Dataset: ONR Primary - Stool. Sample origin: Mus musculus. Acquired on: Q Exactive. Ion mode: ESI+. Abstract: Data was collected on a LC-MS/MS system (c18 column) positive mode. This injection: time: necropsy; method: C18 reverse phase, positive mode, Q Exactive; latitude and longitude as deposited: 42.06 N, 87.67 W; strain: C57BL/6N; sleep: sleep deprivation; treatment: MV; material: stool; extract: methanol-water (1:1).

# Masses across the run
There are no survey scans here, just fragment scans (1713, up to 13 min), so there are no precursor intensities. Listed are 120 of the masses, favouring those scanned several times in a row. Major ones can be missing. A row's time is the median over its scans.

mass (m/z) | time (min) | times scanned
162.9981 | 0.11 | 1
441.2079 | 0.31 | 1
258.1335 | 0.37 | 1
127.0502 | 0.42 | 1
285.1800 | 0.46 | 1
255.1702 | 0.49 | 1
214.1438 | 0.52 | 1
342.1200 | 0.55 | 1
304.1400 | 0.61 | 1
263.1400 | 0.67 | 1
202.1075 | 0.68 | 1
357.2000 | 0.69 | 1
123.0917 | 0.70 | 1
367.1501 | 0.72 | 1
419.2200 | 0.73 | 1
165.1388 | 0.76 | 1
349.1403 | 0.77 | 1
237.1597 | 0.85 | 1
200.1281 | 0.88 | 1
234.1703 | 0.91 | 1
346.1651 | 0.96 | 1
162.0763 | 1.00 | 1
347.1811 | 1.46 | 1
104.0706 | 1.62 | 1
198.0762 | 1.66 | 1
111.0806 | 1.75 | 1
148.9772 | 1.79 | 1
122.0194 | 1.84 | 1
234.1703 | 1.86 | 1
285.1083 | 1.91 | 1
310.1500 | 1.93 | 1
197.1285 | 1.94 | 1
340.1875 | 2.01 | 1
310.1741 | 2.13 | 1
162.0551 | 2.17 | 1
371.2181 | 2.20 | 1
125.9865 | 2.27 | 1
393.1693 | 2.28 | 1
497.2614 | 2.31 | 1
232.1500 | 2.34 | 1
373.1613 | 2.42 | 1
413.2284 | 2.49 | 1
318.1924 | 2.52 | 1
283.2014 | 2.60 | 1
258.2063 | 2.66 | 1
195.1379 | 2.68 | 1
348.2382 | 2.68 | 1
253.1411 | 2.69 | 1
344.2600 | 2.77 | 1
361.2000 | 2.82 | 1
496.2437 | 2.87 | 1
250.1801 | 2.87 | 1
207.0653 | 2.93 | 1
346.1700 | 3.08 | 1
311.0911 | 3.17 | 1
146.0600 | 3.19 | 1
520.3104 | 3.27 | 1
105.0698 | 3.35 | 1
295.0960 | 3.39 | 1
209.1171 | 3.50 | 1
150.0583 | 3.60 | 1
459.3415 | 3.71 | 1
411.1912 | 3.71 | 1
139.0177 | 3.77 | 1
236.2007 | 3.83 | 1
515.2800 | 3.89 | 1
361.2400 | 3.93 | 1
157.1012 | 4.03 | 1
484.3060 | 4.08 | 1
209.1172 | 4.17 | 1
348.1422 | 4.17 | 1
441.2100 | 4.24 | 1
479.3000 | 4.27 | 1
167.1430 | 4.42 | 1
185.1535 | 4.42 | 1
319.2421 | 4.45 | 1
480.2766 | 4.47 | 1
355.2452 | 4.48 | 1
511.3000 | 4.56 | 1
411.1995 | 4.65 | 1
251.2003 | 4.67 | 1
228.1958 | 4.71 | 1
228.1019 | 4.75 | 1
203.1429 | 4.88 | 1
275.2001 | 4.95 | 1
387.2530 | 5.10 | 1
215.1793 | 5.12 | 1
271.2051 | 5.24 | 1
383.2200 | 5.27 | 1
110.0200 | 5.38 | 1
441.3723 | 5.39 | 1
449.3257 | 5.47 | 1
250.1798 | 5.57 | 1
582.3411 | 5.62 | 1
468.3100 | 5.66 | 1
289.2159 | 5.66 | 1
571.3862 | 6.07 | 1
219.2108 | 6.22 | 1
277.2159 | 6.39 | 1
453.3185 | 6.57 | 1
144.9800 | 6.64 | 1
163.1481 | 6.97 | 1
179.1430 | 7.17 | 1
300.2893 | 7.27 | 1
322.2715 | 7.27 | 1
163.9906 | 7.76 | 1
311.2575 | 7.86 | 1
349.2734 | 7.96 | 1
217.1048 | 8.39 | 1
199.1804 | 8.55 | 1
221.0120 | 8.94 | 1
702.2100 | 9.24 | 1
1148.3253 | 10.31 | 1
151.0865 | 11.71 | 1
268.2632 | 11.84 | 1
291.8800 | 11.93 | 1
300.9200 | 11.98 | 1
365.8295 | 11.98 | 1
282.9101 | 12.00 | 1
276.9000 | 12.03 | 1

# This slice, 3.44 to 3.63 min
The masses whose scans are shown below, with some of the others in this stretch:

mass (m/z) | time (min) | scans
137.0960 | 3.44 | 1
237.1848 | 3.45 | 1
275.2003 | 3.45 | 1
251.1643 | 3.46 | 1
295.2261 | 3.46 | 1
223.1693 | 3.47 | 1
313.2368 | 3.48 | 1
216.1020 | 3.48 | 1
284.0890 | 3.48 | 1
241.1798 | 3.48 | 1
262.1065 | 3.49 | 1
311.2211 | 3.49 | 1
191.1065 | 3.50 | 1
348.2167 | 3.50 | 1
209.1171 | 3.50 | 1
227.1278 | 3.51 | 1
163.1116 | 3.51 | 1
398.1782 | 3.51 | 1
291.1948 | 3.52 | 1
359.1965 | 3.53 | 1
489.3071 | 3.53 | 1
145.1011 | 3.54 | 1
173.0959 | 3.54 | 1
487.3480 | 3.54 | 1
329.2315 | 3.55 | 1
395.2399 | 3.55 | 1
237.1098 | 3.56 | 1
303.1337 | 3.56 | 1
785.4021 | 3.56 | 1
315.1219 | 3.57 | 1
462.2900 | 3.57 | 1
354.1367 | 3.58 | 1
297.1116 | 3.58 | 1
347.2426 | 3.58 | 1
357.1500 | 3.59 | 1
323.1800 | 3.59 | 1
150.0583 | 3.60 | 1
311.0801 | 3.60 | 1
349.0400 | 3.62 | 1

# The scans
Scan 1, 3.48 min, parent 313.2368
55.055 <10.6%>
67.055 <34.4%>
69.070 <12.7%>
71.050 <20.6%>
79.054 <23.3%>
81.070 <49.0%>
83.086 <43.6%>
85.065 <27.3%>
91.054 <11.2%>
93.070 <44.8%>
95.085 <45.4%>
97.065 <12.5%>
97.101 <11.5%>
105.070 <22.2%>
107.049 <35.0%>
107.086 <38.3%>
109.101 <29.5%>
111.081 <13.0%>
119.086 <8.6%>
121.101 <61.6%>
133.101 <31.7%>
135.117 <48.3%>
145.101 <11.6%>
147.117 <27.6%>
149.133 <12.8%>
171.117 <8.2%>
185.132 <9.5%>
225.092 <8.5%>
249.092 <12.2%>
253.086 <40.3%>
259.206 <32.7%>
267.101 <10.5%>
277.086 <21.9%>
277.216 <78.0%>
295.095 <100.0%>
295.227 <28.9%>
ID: Ion formula C18H33O4+; adduct and structure open. Confidence 1.00.
Assigned peaks: 55.055: C4H7+ | 67.055: C5H7+ | 69.070: C5H9+ | 71.050: C4H7O+ | 79.054: C6H7+ | 81.070: C6H9+ | 83.086: C6H11+ | 85.065: C5H9O+ | 91.054: C7H7+ | 93.070: C7H9+ | 95.085: C7H11+ | 97.065: C6H9O+ | 97.101: C7H13+ | 105.070: C8H9+ | 107.049: C7H7O+ | 107.086: C8H11+ | 109.101: C8H13+ | 111.081: C7H11O+ | 119.086: C9H11+ | 121.101: C9H13+ | 133.101: C10H13+ | 135.117: C10H15+ | 145.101: C11H13+ | 147.117: C11H15+ | 149.133: C11H17+ | 171.117: C13H15+ | 259.206: C18H27O+ (3 H2O lost) | 277.216: C18H29O2+ (2 H2O lost) | 295.227: C18H31O3+ (H2O lost)

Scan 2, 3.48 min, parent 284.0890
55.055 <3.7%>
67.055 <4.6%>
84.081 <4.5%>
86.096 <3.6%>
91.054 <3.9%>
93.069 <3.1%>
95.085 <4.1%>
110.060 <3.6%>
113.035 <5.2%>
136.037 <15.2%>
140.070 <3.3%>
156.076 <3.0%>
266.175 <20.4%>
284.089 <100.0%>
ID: Ion formula probably C14H15NNaO4+. Another ion of the same compound would help confirm this. Confidence 0.82.
Assigned peaks: 55.055: C4H7+ | 67.055: C5H7+ | 84.081: C5H10N+ | 91.054: C7H7+ | 93.069: C7H9+ | 95.085: C7H11+ | 110.060: C6H8NO+ | 136.037: C5H7NNaO2+ | 140.070: C7H10NO2+ | 284.089: precursor

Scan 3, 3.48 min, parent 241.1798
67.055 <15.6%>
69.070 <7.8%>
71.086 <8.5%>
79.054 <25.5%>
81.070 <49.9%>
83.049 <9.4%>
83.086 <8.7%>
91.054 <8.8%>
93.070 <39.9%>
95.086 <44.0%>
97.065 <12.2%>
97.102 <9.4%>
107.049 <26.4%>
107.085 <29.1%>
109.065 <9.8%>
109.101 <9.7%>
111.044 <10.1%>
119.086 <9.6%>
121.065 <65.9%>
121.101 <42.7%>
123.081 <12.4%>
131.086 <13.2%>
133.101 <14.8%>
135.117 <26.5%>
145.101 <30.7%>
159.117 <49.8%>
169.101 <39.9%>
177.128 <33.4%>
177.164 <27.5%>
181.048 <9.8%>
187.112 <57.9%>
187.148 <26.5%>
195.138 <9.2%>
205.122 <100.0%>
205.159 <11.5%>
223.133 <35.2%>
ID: Ion formula probably C14H25O3+. Confidence 0.88.
Ranked candidates for C14H24O3 [M+H]+: oxacyclopentadecane-2,5-dione, O=C1CCCCCCCCCCOC(=O)CC1: 6% | oxacyclopentadecane-2,11-dione, O=C1CCCCCCCCC(=O)OCCCC1: 5% | not listed: 89%
Assigned peaks: 67.055: C5H7+ | 69.070: C5H9+ | 71.086: C5H11+ | 79.054: C6H7+ | 81.070: C6H9+ | 83.049: C5H7O+ | 83.086: C6H11+ | 91.054: C7H7+ | 93.070: C7H9+ | 95.086: C7H11+ | 97.065: C6H9O+ | 97.102: C7H13+ | 107.049: C7H7O+ | 107.085: C8H11+ | 109.065: C7H9O+ | 109.101: C8H13+ | 111.044: C6H7O2+ | 119.086: C9H11+ | 121.065: C8H9O+ | 121.101: C9H13+ | 123.081: C8H11O+ | 131.086: C10H11+ | 135.117: C10H15+ | 145.101: C11H13+ | 159.117: C12H15+ | 177.128: C12H17O+ | 177.164: C13H21+ (CH2O2 + H2O lost) | 187.148: C14H19+ (3 H2O lost) | 195.138: C12H19O2+ (C2H6O lost) | 205.159: C14H21O+ (2 H2O lost)

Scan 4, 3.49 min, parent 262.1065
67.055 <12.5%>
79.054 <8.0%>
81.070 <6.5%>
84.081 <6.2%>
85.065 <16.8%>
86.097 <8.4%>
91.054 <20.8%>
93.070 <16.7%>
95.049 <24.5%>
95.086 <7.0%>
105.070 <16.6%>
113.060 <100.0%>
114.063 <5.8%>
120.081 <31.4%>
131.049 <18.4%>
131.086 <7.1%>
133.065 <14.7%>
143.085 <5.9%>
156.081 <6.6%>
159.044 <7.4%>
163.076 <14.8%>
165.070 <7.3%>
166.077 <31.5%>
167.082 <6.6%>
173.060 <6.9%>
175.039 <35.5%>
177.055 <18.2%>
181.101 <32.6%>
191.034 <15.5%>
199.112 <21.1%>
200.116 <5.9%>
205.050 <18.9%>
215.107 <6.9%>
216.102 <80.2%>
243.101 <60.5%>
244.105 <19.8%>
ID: C14H16NO4+; most likely C14H15NO4 as [M+H]+. No structure assigned. Confidence 0.77. Likely class: Carboxylic acids and derivatives. This scan alone may not settle the call.
Assigned peaks: 67.055: C5H7+ | 79.054: C6H7+ | 81.070: C6H9+ | 84.081: C5H10N+ | 85.065: C5H9O+ | 91.054: C7H7+ | 93.070: C7H9+ | 95.049: C6H7O+ | 95.086: C7H11+ | 105.070: C8H9+ | 113.060: C6H9O2+ | 120.081: C8H10N+ | 131.049: C9H7O+ | 131.086: C10H11+ | 133.065: C9H9O+ | 143.085: C11H11+ | 156.081: C11H10N+ | 159.044: C10H7O2+ | 163.076: C10H11O2+ (C4H5NO2 lost) | 165.070: C13H9+ | 166.077: C13H10+• | 173.060: C11H9O2+ (C3H7NO2 lost) | 175.039: C10H7O3+ (C4H9NO lost) | 177.055: C10H9O3+ (C4H7NO lost) | 191.034: C10H7O4+ (C4H9N lost) | 205.050: C11H9O4+ (C3H7N lost) | 216.102: C13H14NO2+ (CH2O2 lost)

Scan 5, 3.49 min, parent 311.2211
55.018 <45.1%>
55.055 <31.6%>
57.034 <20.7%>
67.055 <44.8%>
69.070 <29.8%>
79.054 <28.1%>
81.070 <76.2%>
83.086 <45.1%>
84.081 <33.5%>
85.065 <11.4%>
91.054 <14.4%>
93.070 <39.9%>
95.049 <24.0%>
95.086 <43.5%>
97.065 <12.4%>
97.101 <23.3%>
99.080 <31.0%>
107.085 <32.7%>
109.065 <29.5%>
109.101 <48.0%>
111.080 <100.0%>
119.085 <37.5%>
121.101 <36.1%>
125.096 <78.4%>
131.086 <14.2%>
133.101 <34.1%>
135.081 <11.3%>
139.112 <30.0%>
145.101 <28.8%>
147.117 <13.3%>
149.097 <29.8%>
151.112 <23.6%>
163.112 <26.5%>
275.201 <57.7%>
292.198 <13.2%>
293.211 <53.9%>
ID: Neutral losses: H2O to 293.211, 2 H2O to 275.201. Fragments with one fitting formula: 163.112 C11H15O+, 151.112 C10H15O+, 149.097 C10H13O+, 147.117 C11H15+, 135.081 C9H11O+, 133.101 C10H13+, 125.096 C8H13O+, 121.101 C9H13+, 119.085 C9H11+, 111.080 C7H11O+, 109.101 C8H13+, 109.065 C7H9O+, 107.085 C8H11+, 99.080 C6H11O+, 97.101 C7H13+, 97.065 C6H9O+, 95.086 C7H11+, 95.049 C6H7O+, 93.070 C7H9+, 91.054 C7H7+, 85.065 C5H9O+, 84.081 C5H10N+, 83.086 C6H11+, 81.070 C6H9+, 79.054 C6H7+, 69.070 C5H9+, 67.055 C5H7+, 57.034 C3H5O+, 55.055 C4H7+, 55.018 C3H3O+. Possible markers: 84.081 (lysine or pipecolate immonium).

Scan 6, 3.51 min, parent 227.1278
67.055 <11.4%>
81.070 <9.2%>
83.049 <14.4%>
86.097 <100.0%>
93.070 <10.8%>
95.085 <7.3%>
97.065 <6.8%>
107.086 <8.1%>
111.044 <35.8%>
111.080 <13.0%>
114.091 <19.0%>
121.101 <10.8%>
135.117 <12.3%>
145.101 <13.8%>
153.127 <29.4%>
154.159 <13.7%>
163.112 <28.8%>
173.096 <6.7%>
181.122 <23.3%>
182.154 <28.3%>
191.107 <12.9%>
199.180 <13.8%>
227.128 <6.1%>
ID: Neutral losses: 2 H2O to 191.107, CH2O2 to 181.122, CH2O2 + H2O to 163.112, C2H2O3 to 153.127. Fragments with one fitting formula: 163.112 C11H15O+, 153.127 C10H17O+, 135.117 C10H15+, 121.101 C9H13+, 111.080 C7H11O+, 111.044 C6H7O2+, 107.086 C8H11+, 95.085 C7H11+, 93.070 C7H9+, 86.097 C5H12N+, 83.049 C5H7O+, 81.070 C6H9+, 67.055 C5H7+. Possible markers: 86.097 (leucine or isoleucine immonium).

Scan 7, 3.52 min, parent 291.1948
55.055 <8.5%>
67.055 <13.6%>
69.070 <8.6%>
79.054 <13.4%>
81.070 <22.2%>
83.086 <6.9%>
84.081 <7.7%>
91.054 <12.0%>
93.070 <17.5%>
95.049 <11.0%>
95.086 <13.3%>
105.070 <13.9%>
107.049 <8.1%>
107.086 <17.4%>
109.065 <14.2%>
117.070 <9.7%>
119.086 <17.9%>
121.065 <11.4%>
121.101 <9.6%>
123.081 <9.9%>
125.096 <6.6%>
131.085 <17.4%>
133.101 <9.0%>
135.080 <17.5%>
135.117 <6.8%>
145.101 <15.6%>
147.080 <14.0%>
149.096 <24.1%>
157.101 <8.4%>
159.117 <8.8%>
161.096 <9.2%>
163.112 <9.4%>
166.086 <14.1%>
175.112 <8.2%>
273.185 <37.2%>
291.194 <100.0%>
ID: Neutral losses: H2O to 273.185. Fragments with one fitting formula: 163.112 C11H15O+, 159.117 C12H15+, 157.101 C12H13+, 149.096 C10H13O+, 145.101 C11H13+, 135.117 C10H15+, 135.080 C9H11O+, 133.101 C10H13+, 131.085 C10H11+, 125.096 C8H13O+, 123.081 C8H11O+, 121.101 C9H13+, 121.065 C8H9O+, 119.086 C9H11+, 117.070 C9H9+, 109.065 C7H9O+, 107.086 C8H11+, 107.049 C7H7O+, 105.070 C8H9+, 95.086 C7H11+, 95.049 C6H7O+, 93.070 C7H9+, 91.054 C7H7+, 84.081 C5H10N+, 83.086 C6H11+, 81.070 C6H9+, 79.054 C6H7+, 69.070 C5H9+, 67.055 C5H7+, 55.055 C4H7+. Possible markers: 91.054 (benzyl or tropylium), 84.081 (lysine or pipecolate immonium).

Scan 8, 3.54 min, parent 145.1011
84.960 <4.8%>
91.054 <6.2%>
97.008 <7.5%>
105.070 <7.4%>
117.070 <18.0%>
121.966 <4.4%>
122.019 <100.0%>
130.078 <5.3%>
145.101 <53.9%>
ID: Ion formula C11H13+; adduct and structure open. Some main peaks are unassigned, so the spectrum may be mixed.

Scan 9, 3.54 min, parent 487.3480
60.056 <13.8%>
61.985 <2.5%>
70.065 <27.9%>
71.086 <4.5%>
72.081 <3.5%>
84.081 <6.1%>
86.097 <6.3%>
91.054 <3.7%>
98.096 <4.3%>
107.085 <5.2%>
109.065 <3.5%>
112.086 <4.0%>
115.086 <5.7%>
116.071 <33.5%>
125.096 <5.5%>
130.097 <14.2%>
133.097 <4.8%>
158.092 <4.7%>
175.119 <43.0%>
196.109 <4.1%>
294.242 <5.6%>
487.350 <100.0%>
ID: Tentative formulas, best first: C24H47N4O6+, score 0.12. Fragments with one fitting formula: 158.092 C6H12N3O2+, 133.097 C5H13N2O2+, 130.097 C5H12N3O+, 125.096 C8H13O+, 116.071 C5H10NO2+, 115.086 C5H11N2O+, 112.086 C5H10N3+, 109.065 C7H9O+, 107.085 C8H11+, 98.096 C6H12N+, 91.054 C7H7+, 86.097 C5H12N+, 84.081 C5H10N+, 72.081 C4H10N+, 71.086 C5H11+, 70.065 C4H8N+. Possible markers: 70.065 (proline immonium).

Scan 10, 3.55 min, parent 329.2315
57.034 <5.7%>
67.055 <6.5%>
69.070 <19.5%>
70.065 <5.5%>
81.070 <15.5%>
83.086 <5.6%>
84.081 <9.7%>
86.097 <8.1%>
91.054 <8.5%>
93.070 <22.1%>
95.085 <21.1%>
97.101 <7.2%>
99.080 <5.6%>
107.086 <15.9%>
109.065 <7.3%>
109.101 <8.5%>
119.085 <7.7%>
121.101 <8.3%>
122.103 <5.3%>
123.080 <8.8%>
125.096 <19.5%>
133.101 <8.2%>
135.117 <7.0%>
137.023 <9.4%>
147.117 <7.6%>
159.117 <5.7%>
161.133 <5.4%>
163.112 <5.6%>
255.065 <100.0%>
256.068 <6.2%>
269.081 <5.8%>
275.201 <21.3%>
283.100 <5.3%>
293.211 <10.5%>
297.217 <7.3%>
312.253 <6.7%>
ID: Ion formula probably C18H33O5+. Confidence 0.77.
Assigned peaks: 57.034: C3H5O+ | 67.055: C5H7+ | 69.070: C5H9+ | 81.070: C6H9+ | 83.086: C6H11+ | 91.054: C7H7+ | 93.070: C7H9+ | 95.085: C7H11+ | 97.101: C7H13+ | 99.080: C6H11O+ | 107.086: C8H11+ | 109.065: C7H9O+ | 109.101: C8H13+ | 119.085: C9H11+ | 121.101: C9H13+ | 123.080: C8H11O+ | 125.096: C8H13O+ | 133.101: C10H13+ | 135.117: C10H15+ | 137.023: C7H5O3+ | 147.117: C11H15+ | 159.117: C12H15+ | 161.133: C12H17+ | 163.112: C11H15O+ | 275.201: C18H27O2+ (3 H2O lost) | 293.211: C18H29O3+ (2 H2O lost)

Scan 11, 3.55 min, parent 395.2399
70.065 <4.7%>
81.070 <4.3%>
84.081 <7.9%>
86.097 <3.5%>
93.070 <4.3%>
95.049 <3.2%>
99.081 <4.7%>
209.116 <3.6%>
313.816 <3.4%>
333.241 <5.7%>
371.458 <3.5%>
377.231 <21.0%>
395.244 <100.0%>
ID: Neutral losses: H2O to 377.231. Fragments with one fitting formula: 99.081 C6H11O+, 95.049 C6H7O+, 93.070 C7H9+, 86.097 C5H12N+, 84.081 C5H10N+, 81.070 C6H9+, 70.065 C4H8N+. Possible markers: 86.097 (leucine or isoleucine immonium), 84.081 (lysine or pipecolate immonium), 70.065 (proline immonium).

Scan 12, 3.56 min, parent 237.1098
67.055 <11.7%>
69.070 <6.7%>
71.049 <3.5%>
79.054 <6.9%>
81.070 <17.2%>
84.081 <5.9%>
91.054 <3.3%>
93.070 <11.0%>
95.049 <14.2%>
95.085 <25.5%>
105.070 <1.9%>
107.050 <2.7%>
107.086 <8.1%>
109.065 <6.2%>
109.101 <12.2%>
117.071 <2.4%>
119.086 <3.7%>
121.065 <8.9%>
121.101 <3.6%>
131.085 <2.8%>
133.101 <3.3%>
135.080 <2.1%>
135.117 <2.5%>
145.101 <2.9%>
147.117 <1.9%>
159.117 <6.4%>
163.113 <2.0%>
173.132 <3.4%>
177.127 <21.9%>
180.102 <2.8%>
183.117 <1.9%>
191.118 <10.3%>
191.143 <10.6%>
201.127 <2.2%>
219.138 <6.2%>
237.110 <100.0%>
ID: Fragments with one fitting formula: 135.117 C10H15+, 121.101 C9H13+, 109.101 C8H13+, 109.065 C7H9O+, 107.086 C8H11+, 95.085 C7H11+, 95.049 C6H7O+, 93.070 C7H9+, 84.081 C5H10N+, 81.070 C6H9+, 79.054 C6H7+, 71.049 C4H7O+, 69.070 C5H9+, 67.055 C5H7+. Possible markers: 84.081 (lysine or pipecolate immonium).

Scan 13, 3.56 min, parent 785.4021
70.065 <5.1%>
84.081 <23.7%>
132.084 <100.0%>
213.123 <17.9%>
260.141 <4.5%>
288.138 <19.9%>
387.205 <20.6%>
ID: Ion formula probably C38H57N8O8S+. Confidence 0.80.
Assigned peaks: 70.065: C4H8N+ | 84.081: C5H10N+ | 132.084: C6H14NS+

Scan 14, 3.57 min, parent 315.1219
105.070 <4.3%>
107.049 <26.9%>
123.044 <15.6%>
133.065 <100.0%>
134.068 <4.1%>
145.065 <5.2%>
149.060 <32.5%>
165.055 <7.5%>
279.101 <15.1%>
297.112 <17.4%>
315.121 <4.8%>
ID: C18H19O5+; most likely C18H18O5 as [M+H]+. No structure assigned. Confidence 0.99. Likely class: Furanoid lignans.
Ranked candidates for C18H18O5 [M+H]+: 5-Hydroxyenterolactone, O=C1OCC(Cc2cccc(O)c2)C1Cc1cc(O)cc(O)c1: 26% | 4'-Hydroxyenterolactone, O=C1OCC(Cc2ccc(O)c(O)c2)C1Cc1cccc(O)c1: 10% | 4-Hydroxyenterolactone, O=C1OCC(Cc2cccc(O)c2)C1Cc1ccc(O)c(O)c1: 8% | 6'-Hydroxyenterolactone, O=C1OCC(Cc2cc(O)ccc2O)C1Cc1cccc(O)c1: 4% | 6-Hydroxyenterolactone, O=C1OCC(Cc2cccc(O)c2)C1Cc1cc(O)ccc1O: 4% | not listed: 48%
Assigned peaks: 105.070: C8H9+ | 107.049: C7H7O+ | 123.044: C7H7O2+ | 133.065: C9H9O+ | 145.065: C10H9O+ | 149.060: C9H9O2+ | 165.055: C9H9O3+ | 279.101: C18H15O3+ (2 H2O lost) | 297.112: C18H17O4+ (H2O lost) | 315.121: precursor

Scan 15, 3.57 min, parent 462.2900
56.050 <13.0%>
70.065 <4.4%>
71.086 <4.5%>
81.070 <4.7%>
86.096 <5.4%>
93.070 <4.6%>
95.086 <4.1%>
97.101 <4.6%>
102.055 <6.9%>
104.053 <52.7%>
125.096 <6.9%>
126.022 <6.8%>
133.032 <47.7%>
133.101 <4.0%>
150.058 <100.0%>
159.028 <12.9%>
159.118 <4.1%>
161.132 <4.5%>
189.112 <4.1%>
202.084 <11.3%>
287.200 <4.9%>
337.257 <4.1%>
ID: Ion formula probably C23H44NO6S+. Confidence 0.72.
Assigned peaks: 56.050: C3H6N+ | 70.065: C4H8N+ | 71.086: C5H11+ | 81.070: C6H9+ | 86.096: C5H12N+ | 93.070: C7H9+ | 95.086: C7H11+ | 97.101: C7H13+ | 102.055: C4H8NO2+ | 104.053: C4H10NS+ | 125.096: C8H13O+ | 126.022: C2H8NO3S+ | 133.032: C5H9O2S+ | 133.101: C10H13+ | 150.058: C5H12NO2S+ | 159.028: C6H7O5+ | 159.118: C12H15+ | 161.132: C12H17+ | 189.112: C9H17O4+ | 337.257: C21H37OS+

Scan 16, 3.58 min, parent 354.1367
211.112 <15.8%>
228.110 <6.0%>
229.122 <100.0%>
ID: Ion formula probably C17H24NO5S+. Confidence 0.57.
Assigned peaks: 211.112: C15H15O+ | 229.122: C15H17O2+

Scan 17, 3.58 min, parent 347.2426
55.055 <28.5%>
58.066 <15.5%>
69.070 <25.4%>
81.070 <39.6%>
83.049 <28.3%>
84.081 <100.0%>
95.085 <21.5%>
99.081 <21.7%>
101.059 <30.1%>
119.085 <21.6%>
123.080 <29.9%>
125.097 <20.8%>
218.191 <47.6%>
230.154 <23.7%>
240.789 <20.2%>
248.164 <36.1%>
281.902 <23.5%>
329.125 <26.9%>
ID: Fragments with one fitting formula: 123.080 C8H11O+, 119.085 C9H11+, 99.081 C6H11O+, 95.085 C7H11+, 84.081 C5H10N+, 83.049 C5H7O+, 81.070 C6H9+, 69.070 C5H9+, 58.066 C3H8N+, 55.055 C4H7+. Possible markers: 84.081 (lysine or pipecolate immonium).

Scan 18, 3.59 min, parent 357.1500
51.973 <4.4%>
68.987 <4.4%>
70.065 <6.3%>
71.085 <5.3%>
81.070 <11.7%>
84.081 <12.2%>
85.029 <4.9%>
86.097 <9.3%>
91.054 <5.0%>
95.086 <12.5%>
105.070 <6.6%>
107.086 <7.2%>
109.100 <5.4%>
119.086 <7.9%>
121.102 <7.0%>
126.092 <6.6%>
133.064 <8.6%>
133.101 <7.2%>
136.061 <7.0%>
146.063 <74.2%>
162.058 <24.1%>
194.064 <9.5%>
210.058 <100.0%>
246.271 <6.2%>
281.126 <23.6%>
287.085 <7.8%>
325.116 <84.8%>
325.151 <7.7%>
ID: Fragments with one fitting formula: 133.101 C10H13+, 126.092 C7H12NO+, 121.102 C9H13+, 119.086 C9H11+, 107.086 C8H11+, 105.070 C8H9+, 95.086 C7H11+, 91.054 C7H7+, 86.097 C5H12N+, 84.081 C5H10N+, 81.070 C6H9+, 71.085 C5H11+, 70.065 C4H8N+.

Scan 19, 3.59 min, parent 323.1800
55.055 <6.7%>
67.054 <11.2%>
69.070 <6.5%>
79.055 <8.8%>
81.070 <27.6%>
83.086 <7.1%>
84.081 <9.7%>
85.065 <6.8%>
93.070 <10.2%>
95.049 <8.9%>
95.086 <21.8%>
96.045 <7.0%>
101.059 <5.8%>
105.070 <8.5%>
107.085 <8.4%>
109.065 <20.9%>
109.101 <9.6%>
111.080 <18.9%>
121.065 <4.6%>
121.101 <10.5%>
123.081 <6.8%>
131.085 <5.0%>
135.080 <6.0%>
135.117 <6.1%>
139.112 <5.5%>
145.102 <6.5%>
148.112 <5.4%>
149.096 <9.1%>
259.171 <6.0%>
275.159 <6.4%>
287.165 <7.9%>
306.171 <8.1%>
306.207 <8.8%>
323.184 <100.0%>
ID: Tentative formulas, best first: C13H27N2O7+, score 0.10. Fragments with one fitting formula: 148.112 C10H14N+, 145.102 C11H13+, 139.112 C9H15O+, 135.117 C10H15+, 131.085 C10H11+, 123.081 C8H11O+, 121.101 C9H13+, 121.065 C8H9O+, 109.101 C8H13+, 109.065 C7H9O+, 107.085 C8H11+, 105.070 C8H9+, 96.045 C5H6NO+, 95.086 C7H11+, 95.049 C6H7O+, 93.070 C7H9+, 85.065 C5H9O+, 84.081 C5H10N+, 83.086 C6H11+, 81.070 C6H9+, 79.055 C6H7+, 69.070 C5H9+, 67.054 C5H7+, 55.055 C4H7+. Possible markers: 84.081 (lysine or pipecolate immonium).

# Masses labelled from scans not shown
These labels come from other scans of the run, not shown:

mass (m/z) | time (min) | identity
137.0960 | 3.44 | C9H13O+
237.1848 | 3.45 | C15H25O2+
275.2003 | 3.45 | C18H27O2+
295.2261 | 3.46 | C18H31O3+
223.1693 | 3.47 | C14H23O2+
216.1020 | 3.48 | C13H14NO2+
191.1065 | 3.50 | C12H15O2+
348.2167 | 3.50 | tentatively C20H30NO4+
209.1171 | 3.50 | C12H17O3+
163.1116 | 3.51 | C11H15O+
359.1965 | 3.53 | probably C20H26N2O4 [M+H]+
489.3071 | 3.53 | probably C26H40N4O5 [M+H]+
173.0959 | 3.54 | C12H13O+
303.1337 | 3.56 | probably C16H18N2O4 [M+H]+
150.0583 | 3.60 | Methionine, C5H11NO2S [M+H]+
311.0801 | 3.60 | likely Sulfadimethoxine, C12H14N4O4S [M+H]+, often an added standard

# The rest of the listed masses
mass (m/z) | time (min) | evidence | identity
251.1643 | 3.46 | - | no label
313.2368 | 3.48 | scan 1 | C18H33O4+
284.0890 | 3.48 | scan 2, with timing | probably [M+Na]+ of the molecule that gives 262.1065 (C14H15NO4)
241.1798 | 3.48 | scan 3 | tentatively C14H25O3+
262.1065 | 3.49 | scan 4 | probably C14H15NO4 [M+H]+
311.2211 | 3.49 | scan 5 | no label
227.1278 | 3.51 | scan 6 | no label
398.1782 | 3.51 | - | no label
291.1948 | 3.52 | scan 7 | no label
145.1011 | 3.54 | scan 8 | probably C11H13+ (the spectrum may be mixed)
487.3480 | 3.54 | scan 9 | no label
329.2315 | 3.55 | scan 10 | tentatively C18H33O5+
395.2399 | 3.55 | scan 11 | no label
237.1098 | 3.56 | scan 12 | no label
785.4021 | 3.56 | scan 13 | tentatively C38H57N8O8S+
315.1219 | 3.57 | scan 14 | probably C18H18O5 [M+H]+
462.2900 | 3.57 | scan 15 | tentatively C23H44NO6S+
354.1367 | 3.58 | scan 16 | tentatively C17H24NO5S+
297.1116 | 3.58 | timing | probably [M+H-H2O]+ of the molecule that gives 315.1219 (C18H18O5)
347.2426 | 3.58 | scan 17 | no label
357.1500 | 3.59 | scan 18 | no label
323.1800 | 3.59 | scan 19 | no label
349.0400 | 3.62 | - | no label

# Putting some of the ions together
- At 3.49 min, 2 masses probably come from one molecule, C14H15NO4: 262.1065 [M+H]+ and 284.0890 [M+Na]+.
- At 3.57 min, 2 masses probably come from one molecule, C18H18O5: 315.1219 [M+H]+ and 297.1116 [M+H-H2O]+.